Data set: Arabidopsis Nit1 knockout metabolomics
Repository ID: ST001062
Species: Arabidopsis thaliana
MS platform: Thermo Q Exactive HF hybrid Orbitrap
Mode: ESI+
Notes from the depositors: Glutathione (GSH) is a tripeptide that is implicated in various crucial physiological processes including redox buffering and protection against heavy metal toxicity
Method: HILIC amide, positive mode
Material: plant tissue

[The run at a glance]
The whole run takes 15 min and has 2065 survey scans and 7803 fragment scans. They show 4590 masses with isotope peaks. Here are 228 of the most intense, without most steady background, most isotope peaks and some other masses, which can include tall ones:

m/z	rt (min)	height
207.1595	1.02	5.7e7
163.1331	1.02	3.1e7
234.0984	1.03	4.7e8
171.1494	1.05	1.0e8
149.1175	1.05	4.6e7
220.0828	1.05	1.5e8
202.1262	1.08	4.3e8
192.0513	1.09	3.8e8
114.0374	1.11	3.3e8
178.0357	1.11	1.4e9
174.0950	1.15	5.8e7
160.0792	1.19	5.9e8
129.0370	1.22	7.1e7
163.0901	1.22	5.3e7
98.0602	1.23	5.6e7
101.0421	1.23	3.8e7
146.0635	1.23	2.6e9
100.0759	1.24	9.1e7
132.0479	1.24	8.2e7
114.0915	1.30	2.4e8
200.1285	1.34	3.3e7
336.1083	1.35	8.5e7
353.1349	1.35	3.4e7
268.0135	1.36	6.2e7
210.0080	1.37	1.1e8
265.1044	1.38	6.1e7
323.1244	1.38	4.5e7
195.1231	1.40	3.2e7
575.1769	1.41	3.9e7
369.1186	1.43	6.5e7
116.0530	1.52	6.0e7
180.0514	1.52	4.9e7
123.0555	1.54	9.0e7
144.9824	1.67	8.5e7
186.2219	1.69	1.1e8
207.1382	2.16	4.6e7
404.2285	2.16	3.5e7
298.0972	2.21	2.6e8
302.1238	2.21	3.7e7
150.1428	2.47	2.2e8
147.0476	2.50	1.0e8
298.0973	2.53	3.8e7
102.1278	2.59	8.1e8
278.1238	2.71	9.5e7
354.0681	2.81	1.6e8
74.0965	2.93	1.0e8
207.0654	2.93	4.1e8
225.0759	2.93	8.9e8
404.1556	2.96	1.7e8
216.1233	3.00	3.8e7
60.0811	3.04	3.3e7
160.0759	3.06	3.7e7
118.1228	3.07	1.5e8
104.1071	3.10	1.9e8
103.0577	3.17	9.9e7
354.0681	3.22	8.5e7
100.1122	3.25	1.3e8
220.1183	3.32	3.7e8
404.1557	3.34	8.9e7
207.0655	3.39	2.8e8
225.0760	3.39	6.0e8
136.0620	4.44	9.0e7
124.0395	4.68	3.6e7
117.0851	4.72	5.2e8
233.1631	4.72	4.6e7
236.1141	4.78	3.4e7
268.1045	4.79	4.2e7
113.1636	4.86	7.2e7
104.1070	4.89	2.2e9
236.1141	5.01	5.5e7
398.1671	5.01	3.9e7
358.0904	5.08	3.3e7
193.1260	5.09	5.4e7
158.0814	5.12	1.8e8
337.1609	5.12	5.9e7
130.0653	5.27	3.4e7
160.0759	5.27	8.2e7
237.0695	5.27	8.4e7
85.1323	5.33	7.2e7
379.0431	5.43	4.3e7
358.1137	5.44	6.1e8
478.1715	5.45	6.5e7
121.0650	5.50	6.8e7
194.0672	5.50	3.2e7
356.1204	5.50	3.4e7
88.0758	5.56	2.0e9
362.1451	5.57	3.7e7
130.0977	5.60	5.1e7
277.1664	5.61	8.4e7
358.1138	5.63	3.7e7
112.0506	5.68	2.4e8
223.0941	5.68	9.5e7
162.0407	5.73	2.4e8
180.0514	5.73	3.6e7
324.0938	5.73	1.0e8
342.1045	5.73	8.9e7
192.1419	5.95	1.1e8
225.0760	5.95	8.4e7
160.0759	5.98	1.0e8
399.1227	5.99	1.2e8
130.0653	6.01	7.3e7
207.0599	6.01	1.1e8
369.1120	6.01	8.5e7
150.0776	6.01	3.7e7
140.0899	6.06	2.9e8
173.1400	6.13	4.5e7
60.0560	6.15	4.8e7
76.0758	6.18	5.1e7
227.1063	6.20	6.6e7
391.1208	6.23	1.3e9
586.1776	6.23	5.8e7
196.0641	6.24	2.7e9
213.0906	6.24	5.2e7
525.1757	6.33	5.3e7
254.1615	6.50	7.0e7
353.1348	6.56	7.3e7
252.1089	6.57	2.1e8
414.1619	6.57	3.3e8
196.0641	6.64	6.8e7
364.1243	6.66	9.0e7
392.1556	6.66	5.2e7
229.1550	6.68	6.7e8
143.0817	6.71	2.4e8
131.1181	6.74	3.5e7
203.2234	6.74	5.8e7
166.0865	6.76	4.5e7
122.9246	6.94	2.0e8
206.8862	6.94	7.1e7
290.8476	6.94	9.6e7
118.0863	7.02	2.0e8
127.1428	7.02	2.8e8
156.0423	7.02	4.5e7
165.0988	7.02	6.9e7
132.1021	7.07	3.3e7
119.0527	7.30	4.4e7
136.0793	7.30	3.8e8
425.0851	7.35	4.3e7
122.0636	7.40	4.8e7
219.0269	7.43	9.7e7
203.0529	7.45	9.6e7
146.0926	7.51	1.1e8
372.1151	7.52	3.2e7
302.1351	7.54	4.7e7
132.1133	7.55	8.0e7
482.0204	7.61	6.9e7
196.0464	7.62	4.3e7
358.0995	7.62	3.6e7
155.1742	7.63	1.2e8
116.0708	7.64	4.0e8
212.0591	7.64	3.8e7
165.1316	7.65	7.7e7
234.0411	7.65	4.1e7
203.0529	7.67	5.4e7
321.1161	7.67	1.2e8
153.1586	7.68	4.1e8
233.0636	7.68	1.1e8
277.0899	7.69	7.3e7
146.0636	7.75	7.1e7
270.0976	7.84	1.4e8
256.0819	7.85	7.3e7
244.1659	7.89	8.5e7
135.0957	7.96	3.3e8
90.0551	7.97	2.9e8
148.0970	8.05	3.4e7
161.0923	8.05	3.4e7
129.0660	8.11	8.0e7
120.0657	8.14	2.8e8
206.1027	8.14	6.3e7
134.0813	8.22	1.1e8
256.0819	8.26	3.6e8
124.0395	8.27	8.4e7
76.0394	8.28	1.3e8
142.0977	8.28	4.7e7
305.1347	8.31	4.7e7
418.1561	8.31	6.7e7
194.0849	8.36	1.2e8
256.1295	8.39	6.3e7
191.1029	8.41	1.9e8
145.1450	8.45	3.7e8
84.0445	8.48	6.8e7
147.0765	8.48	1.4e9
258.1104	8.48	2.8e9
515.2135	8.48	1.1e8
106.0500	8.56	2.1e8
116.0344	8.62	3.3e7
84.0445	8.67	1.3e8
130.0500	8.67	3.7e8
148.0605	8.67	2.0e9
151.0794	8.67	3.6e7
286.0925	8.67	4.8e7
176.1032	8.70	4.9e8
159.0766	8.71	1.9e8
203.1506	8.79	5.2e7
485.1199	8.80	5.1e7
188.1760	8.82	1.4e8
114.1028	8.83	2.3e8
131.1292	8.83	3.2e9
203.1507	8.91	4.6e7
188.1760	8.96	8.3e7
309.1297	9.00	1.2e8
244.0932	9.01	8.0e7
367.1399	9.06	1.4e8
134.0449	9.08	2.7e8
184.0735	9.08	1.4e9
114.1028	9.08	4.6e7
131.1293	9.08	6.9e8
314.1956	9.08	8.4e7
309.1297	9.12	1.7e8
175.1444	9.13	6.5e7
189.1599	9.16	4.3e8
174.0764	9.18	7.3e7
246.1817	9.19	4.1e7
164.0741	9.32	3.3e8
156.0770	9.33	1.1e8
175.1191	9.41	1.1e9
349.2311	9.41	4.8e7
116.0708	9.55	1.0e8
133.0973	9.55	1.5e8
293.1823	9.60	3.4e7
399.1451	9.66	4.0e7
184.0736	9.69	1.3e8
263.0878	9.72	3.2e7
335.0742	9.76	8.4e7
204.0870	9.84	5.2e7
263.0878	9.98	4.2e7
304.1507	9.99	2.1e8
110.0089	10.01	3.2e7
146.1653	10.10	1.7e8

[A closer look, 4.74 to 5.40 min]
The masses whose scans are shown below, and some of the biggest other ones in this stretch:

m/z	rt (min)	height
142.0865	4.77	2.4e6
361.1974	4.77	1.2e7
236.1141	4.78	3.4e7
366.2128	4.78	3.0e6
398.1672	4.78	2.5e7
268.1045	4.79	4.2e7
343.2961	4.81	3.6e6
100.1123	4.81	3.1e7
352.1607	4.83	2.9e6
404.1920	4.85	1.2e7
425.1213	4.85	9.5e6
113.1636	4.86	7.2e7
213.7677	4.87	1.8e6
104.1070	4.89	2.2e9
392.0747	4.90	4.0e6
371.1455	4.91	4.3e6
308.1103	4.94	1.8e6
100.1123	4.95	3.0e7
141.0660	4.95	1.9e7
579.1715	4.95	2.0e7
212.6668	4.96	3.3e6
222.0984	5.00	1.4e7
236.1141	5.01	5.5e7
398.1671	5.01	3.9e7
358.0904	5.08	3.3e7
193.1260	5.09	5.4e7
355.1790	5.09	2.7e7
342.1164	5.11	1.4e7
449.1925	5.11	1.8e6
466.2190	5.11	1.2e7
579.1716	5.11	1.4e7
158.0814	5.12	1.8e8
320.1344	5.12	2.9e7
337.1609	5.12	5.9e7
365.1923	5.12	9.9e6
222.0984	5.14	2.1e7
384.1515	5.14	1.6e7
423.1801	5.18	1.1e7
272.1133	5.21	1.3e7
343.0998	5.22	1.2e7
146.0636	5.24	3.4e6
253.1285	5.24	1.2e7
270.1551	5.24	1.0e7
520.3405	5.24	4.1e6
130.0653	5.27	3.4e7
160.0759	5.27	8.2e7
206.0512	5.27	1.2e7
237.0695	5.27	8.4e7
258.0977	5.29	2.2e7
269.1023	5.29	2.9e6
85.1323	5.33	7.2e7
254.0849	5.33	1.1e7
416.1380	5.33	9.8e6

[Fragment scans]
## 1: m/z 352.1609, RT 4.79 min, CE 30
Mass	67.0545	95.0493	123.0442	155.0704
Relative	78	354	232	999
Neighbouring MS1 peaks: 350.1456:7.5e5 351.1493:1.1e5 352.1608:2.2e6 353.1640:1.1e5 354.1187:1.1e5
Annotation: Ion formula C14H26NO9+; adduct and structure open. Estimated probability 1.00.
Peaks: 155.0704 C8H11O3+; 123.0442 C7H7O2+; 95.0493 C6H7O+; 67.0545 C5H7+

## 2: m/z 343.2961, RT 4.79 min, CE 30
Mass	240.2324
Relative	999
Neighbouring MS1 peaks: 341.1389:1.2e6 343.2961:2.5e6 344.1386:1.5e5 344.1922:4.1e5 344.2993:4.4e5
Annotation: Ion formula C19H39N2O3+; adduct and structure open. Estimated probability 1.00.
Peaks: 240.2324 C15H30NO+

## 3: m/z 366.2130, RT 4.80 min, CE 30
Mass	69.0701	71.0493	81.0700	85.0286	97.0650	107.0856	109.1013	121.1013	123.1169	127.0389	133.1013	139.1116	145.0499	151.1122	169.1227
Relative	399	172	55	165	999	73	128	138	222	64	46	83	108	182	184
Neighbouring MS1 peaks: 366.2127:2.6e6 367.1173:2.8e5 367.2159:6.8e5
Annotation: Ion C16H32NO8+, likely [M+NH4]+ of C16H28O8; structure open. Estimated probability 0.98.
Peaks: 169.1227 C10H17O2+; 151.1122 C10H15O+; 145.0499 C6H9O4+; 139.1116 C9H15O+; 133.1013 C10H13+; 127.0389 C6H7O3+; 123.1169 C9H15+; 121.1013 C9H13+; 109.1013 C8H13+; 107.0856 C8H11+; 97.0650 C6H9O+; 85.0286 C4H5O2+; 81.0700 C6H9+; 71.0493 C4H7O+; 69.0701 C5H9+

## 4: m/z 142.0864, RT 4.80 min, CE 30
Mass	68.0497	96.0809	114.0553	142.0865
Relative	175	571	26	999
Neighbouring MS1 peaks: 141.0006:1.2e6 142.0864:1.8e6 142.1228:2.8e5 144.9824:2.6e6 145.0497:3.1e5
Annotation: Ion formula C7H12NO2+; adduct and structure open. Estimated probability 1.00. Class: Carboxylic acids and derivatives.
Peaks: 142.0865 C7H12NO2+ (precursor); 114.0553 C5H8NO2+; 96.0809 C6H10N+; 68.0497 C4H6N+

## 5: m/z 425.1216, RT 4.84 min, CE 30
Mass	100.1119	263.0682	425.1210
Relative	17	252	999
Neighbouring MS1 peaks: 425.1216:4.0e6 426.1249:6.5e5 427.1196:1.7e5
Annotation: Ion C18H26KO9+, likely [M+K]+ of C18H26O9; structure open. This ion alone may not settle the call. Estimated probability 0.93.
Peaks: 425.1210 C18H26KO9+ (precursor); 263.0682 C12H16KO4+

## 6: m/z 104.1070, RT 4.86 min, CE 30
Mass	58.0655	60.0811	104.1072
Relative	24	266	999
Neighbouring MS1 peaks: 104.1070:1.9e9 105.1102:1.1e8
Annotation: Choline, C[N+](C)(C)CCO; C5H14NO, [M]+. No standard was run. Estimated probability 0.93. Class: Organonitrogen compounds.
Chance of each structure for C5H14NO [M]+: Choline, C[N+](C)(C)CCO (0.93); none of these (0.07)
Peaks: 104.1072 C5H14NO+ (precursor); 60.0811 C3H10N+ protonated trimethylamine; 58.0655 C3H8N+ dimethyliminium

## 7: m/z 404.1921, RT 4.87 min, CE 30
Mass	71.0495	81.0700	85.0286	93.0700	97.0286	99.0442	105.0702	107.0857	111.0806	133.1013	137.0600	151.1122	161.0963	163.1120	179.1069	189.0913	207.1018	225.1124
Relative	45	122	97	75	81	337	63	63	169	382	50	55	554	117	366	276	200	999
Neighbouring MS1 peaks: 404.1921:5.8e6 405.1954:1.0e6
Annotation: Comes out with scan 5, and the two masses fit one molecule, C18H26O9, as [M+K]+ there and [M+NH4]+ here. The ion is then C18H30NO9+.
Peaks: 225.1124 C12H17O4+; 207.1018 C12H15O3+; 189.0913 C12H13O2+; 179.1069 C11H15O2+; 163.1120 C11H15O+; 161.0963 C11H13O+; 151.1122 C10H15O+; 137.0600 C8H9O2+; 133.1013 C10H13+; 111.0806 C7H11O+; 107.0857 C8H11+; 105.0702 C8H9+; 99.0442 C5H7O2+; 97.0286 C5H5O2+; 93.0700 C7H9+; 85.0286 C4H5O2+; 81.0700 C6H9+; 71.0495 C4H7O+

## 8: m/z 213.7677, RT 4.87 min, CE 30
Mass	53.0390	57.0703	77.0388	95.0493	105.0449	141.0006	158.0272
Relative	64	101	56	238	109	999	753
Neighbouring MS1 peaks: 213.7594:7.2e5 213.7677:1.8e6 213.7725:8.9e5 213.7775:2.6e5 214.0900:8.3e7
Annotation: Unknown. The spectrum may be mixed.

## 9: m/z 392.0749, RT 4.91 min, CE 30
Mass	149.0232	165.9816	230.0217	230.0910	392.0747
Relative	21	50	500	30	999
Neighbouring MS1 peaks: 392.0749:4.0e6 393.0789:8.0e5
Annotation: Ion C16H19KNO8+, likely [M+K]+ of C16H19NO8; structure open. This ion alone may not settle the call. Estimated probability 0.92.
Peaks: 392.0747 C16H19KNO8+ (precursor); 230.0217 C10H9KNO3+; 149.0232 C8H5O3+

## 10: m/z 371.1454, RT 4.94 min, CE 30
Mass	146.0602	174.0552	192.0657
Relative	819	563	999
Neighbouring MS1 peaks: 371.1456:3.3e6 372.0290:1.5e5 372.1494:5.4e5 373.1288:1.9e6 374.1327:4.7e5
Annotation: Appears at about the same time as scan 9, and the two masses fit one molecule, C16H19NO8, as [M+K]+ there and [M+NH4]+ here. So this ion is probably C16H23N2O8+.
Chance of each structure for C16H19NO8 [M+NH4]+: 2-oxindole-3-acetyl-glucose, O=C(CC1C(=O)Nc2ccccc21)OC1OC(CO)C(O)C(O)C1O (0.35); O=C(O)Cc1cn(OC2OC(CO)C(O)C(O)C2O)c2ccccc12 (0.03); O=C(O)CC1C(=O)N(C2OC(CO)C(O)C(O)C2O)c2ccccc21 (0.03); none of these (0.59)
Peaks: 192.0657 C10H10NO3+; 174.0552 C10H8NO2+; 146.0602 C9H8NO+

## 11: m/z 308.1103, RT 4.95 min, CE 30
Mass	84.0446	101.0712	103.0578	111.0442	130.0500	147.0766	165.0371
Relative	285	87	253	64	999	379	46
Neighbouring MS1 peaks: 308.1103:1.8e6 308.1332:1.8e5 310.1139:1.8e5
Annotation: C11H22N3O3S2+ fits the precursor's mass; [M+H]+ of C11H21N3O3S2. Structure not assigned.
Peaks: 165.0371 C9H9OS+; 147.0766 C5H11N2O3+; 130.0500 C5H8NO3+; 111.0442 C6H7O2+; 103.0578 C5H11S+; 101.0712 C4H9N2O+; 84.0446 C4H6NO+

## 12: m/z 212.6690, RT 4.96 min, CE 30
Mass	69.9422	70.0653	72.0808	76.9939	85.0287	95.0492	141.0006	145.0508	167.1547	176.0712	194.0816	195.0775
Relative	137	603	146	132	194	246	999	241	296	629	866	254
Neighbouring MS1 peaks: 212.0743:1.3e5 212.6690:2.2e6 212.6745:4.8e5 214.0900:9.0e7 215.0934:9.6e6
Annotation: No confident match or formula.

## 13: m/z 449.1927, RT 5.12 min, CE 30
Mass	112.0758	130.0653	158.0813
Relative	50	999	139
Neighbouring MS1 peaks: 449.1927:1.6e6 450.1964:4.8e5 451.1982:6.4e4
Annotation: Candidate ion formulas, none certain: C22H29N2O8+ 0.88. If right, neutral C22H28N2O8, [M+H]+. If C22H29N2O8+: fragments: 158.0813 C7H12NO3+, 130.0653 C9H8N+, 112.0758 C6H10NO+.

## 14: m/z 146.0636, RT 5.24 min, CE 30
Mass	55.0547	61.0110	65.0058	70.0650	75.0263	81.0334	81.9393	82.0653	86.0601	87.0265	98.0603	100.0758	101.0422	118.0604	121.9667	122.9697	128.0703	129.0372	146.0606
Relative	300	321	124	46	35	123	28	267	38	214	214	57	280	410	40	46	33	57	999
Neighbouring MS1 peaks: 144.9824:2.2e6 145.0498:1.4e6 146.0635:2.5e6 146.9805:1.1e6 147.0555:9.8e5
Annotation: Mass differences fit NH3 to 129.0372, CH3NO to 101.0422, CH4S to 98.0603. By mass alone: 100.0758 C5H10NO+, 98.0603 C5H8NO+, 86.0601 C4H8NO+, 82.0653 C5H8N+, 70.0650 C4H8N+, 55.0547 C4H7+.

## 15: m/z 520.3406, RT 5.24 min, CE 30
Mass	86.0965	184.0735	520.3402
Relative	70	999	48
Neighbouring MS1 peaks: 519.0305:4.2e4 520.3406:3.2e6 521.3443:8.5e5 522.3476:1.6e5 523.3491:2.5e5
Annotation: Probably LPC 18:2, C26H50NO7P, as [M+H]+. Estimated probability 0.84.
Peaks: 520.3402 C26H51NO7P+ (precursor); 184.0735 C5H15NO4P+; 86.0965 C5H12N+

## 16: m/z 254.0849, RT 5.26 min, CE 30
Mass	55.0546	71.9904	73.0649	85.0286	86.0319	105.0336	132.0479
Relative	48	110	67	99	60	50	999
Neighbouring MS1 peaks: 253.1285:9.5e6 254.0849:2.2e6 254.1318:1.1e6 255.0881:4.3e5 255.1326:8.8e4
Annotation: Ion C12H16NO3S+, likely [M+H]+ of C12H15NO3S; structure open. Estimated probability 0.86. Class: Benzene and substituted derivatives.
Peaks: 132.0479 C5H10NOS+; 105.0336 C7H5O+; 85.0286 C4H5O2+; 73.0649 C4H9O+; 71.9904 C2H2NS+; 55.0546 C4H7+

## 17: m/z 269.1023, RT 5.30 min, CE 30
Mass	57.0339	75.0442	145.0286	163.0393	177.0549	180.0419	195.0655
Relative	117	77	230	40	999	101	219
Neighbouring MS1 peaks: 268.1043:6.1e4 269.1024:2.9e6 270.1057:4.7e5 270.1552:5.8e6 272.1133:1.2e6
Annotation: Ion formula C13H17O6+; adduct and structure open. Estimated probability 1.00. Class: Cinnamic acids and derivatives.
Peaks: 195.0655 C10H11O4+; 180.0419 C9H8O4+•; 177.0549 C10H9O3+; 163.0393 C9H7O3+; 145.0286 C9H5O2+; 75.0442 C3H7O2+; 57.0339 C3H5O+

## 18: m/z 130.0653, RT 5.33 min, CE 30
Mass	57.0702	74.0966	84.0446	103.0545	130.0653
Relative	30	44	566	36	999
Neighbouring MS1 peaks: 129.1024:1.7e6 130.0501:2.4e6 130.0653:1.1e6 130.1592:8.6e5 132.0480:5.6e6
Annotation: Ion formula C9H8N+; adduct and structure open. A better scan would help confirm this. The spectrum may be mixed.

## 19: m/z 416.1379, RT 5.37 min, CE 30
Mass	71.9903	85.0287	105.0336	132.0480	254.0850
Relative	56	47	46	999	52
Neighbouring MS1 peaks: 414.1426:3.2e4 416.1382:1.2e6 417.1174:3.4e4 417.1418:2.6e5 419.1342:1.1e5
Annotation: Ion C18H26NO8S+, likely [M+H]+ of C18H25NO8S; structure open. Estimated probability 0.89.
Peaks: 254.0850 C12H16NO3S+; 132.0480 C5H10NOS+; 105.0336 C7H5O+; 85.0287 C4H5O2+; 71.9903 C2H2NS+

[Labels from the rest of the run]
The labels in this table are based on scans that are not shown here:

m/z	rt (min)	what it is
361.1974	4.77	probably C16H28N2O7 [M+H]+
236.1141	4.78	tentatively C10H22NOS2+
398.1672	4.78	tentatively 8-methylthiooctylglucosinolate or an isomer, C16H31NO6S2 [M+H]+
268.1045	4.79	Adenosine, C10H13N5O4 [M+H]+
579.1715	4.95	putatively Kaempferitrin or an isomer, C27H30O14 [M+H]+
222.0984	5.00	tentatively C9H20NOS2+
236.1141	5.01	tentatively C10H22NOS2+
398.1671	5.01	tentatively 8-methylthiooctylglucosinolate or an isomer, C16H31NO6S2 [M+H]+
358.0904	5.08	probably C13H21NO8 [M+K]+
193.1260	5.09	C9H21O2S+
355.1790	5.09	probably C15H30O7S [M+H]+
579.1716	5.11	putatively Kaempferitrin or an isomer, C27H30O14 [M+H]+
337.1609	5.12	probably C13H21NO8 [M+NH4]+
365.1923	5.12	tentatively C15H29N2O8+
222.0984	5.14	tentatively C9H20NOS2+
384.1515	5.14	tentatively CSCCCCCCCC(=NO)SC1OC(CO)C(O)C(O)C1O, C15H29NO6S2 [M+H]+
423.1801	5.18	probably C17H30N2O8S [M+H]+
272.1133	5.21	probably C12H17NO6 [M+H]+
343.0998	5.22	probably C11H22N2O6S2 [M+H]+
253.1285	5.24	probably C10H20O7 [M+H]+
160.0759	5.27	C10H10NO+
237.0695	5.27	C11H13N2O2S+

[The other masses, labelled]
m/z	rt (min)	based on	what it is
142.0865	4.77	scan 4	C7H12NO2+
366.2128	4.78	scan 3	probably C16H28O8 [M+NH4]+
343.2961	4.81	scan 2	C19H39N2O3+
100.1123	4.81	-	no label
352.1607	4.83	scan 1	C14H26NO9+
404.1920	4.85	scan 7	probably C18H26O9 [M+NH4]+
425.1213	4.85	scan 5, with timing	probably [M+K]+ of the molecule that gives 404.1920 (C18H26O9)
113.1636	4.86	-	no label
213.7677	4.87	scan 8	no label
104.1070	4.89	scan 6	Choline, C5H14NO [M]+
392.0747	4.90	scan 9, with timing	probably [M+K]+ of the molecule that gives 371.1455 (C16H19NO8)
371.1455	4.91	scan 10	probably C16H19NO8 [M+NH4]+
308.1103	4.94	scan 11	probably C11H21N3O3S2 [M+H]+
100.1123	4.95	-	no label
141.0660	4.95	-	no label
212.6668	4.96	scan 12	no label
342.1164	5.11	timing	probably [M+Na]+ of the molecule that gives 337.1609 (C13H21NO8)
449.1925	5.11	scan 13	no label
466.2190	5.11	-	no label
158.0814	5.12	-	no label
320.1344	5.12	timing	probably [M+H]+ of the molecule that gives 337.1609 (C13H21NO8)
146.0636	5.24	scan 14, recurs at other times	no label (perhaps background, or a peak's tail)
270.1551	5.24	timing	probably [M+NH4]+ of the molecule that gives 253.1285 (C10H20O7)
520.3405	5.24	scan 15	likely LPC 18:2, C26H50NO7P [M+H]+
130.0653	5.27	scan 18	probably C9H8N+ (the spectrum may be mixed)
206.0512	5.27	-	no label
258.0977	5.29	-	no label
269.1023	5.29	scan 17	C13H17O6+
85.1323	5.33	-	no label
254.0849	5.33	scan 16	probably C12H15NO3S [M+H]+
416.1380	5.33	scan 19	probably C18H25NO8S [M+H]+

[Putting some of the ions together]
- At 4.85 min, 2 masses probably come from one molecule, C18H26O9: 404.1920 [M+NH4]+ and 425.1213 [M+K]+.
- At 4.91 min, 2 masses probably come from one molecule, C16H19NO8: 371.1455 [M+NH4]+ and 392.0747 [M+K]+.
- At 5.12 min, 3 masses probably come from one molecule, C13H21NO8: 337.1609 [M+NH4]+, 320.1344 [M+H]+ and 342.1164 [M+Na]+.
- At 5.24 min, 2 masses probably come from one molecule, C10H20O7: 253.1285 [M+H]+ and 270.1551 [M+NH4]+.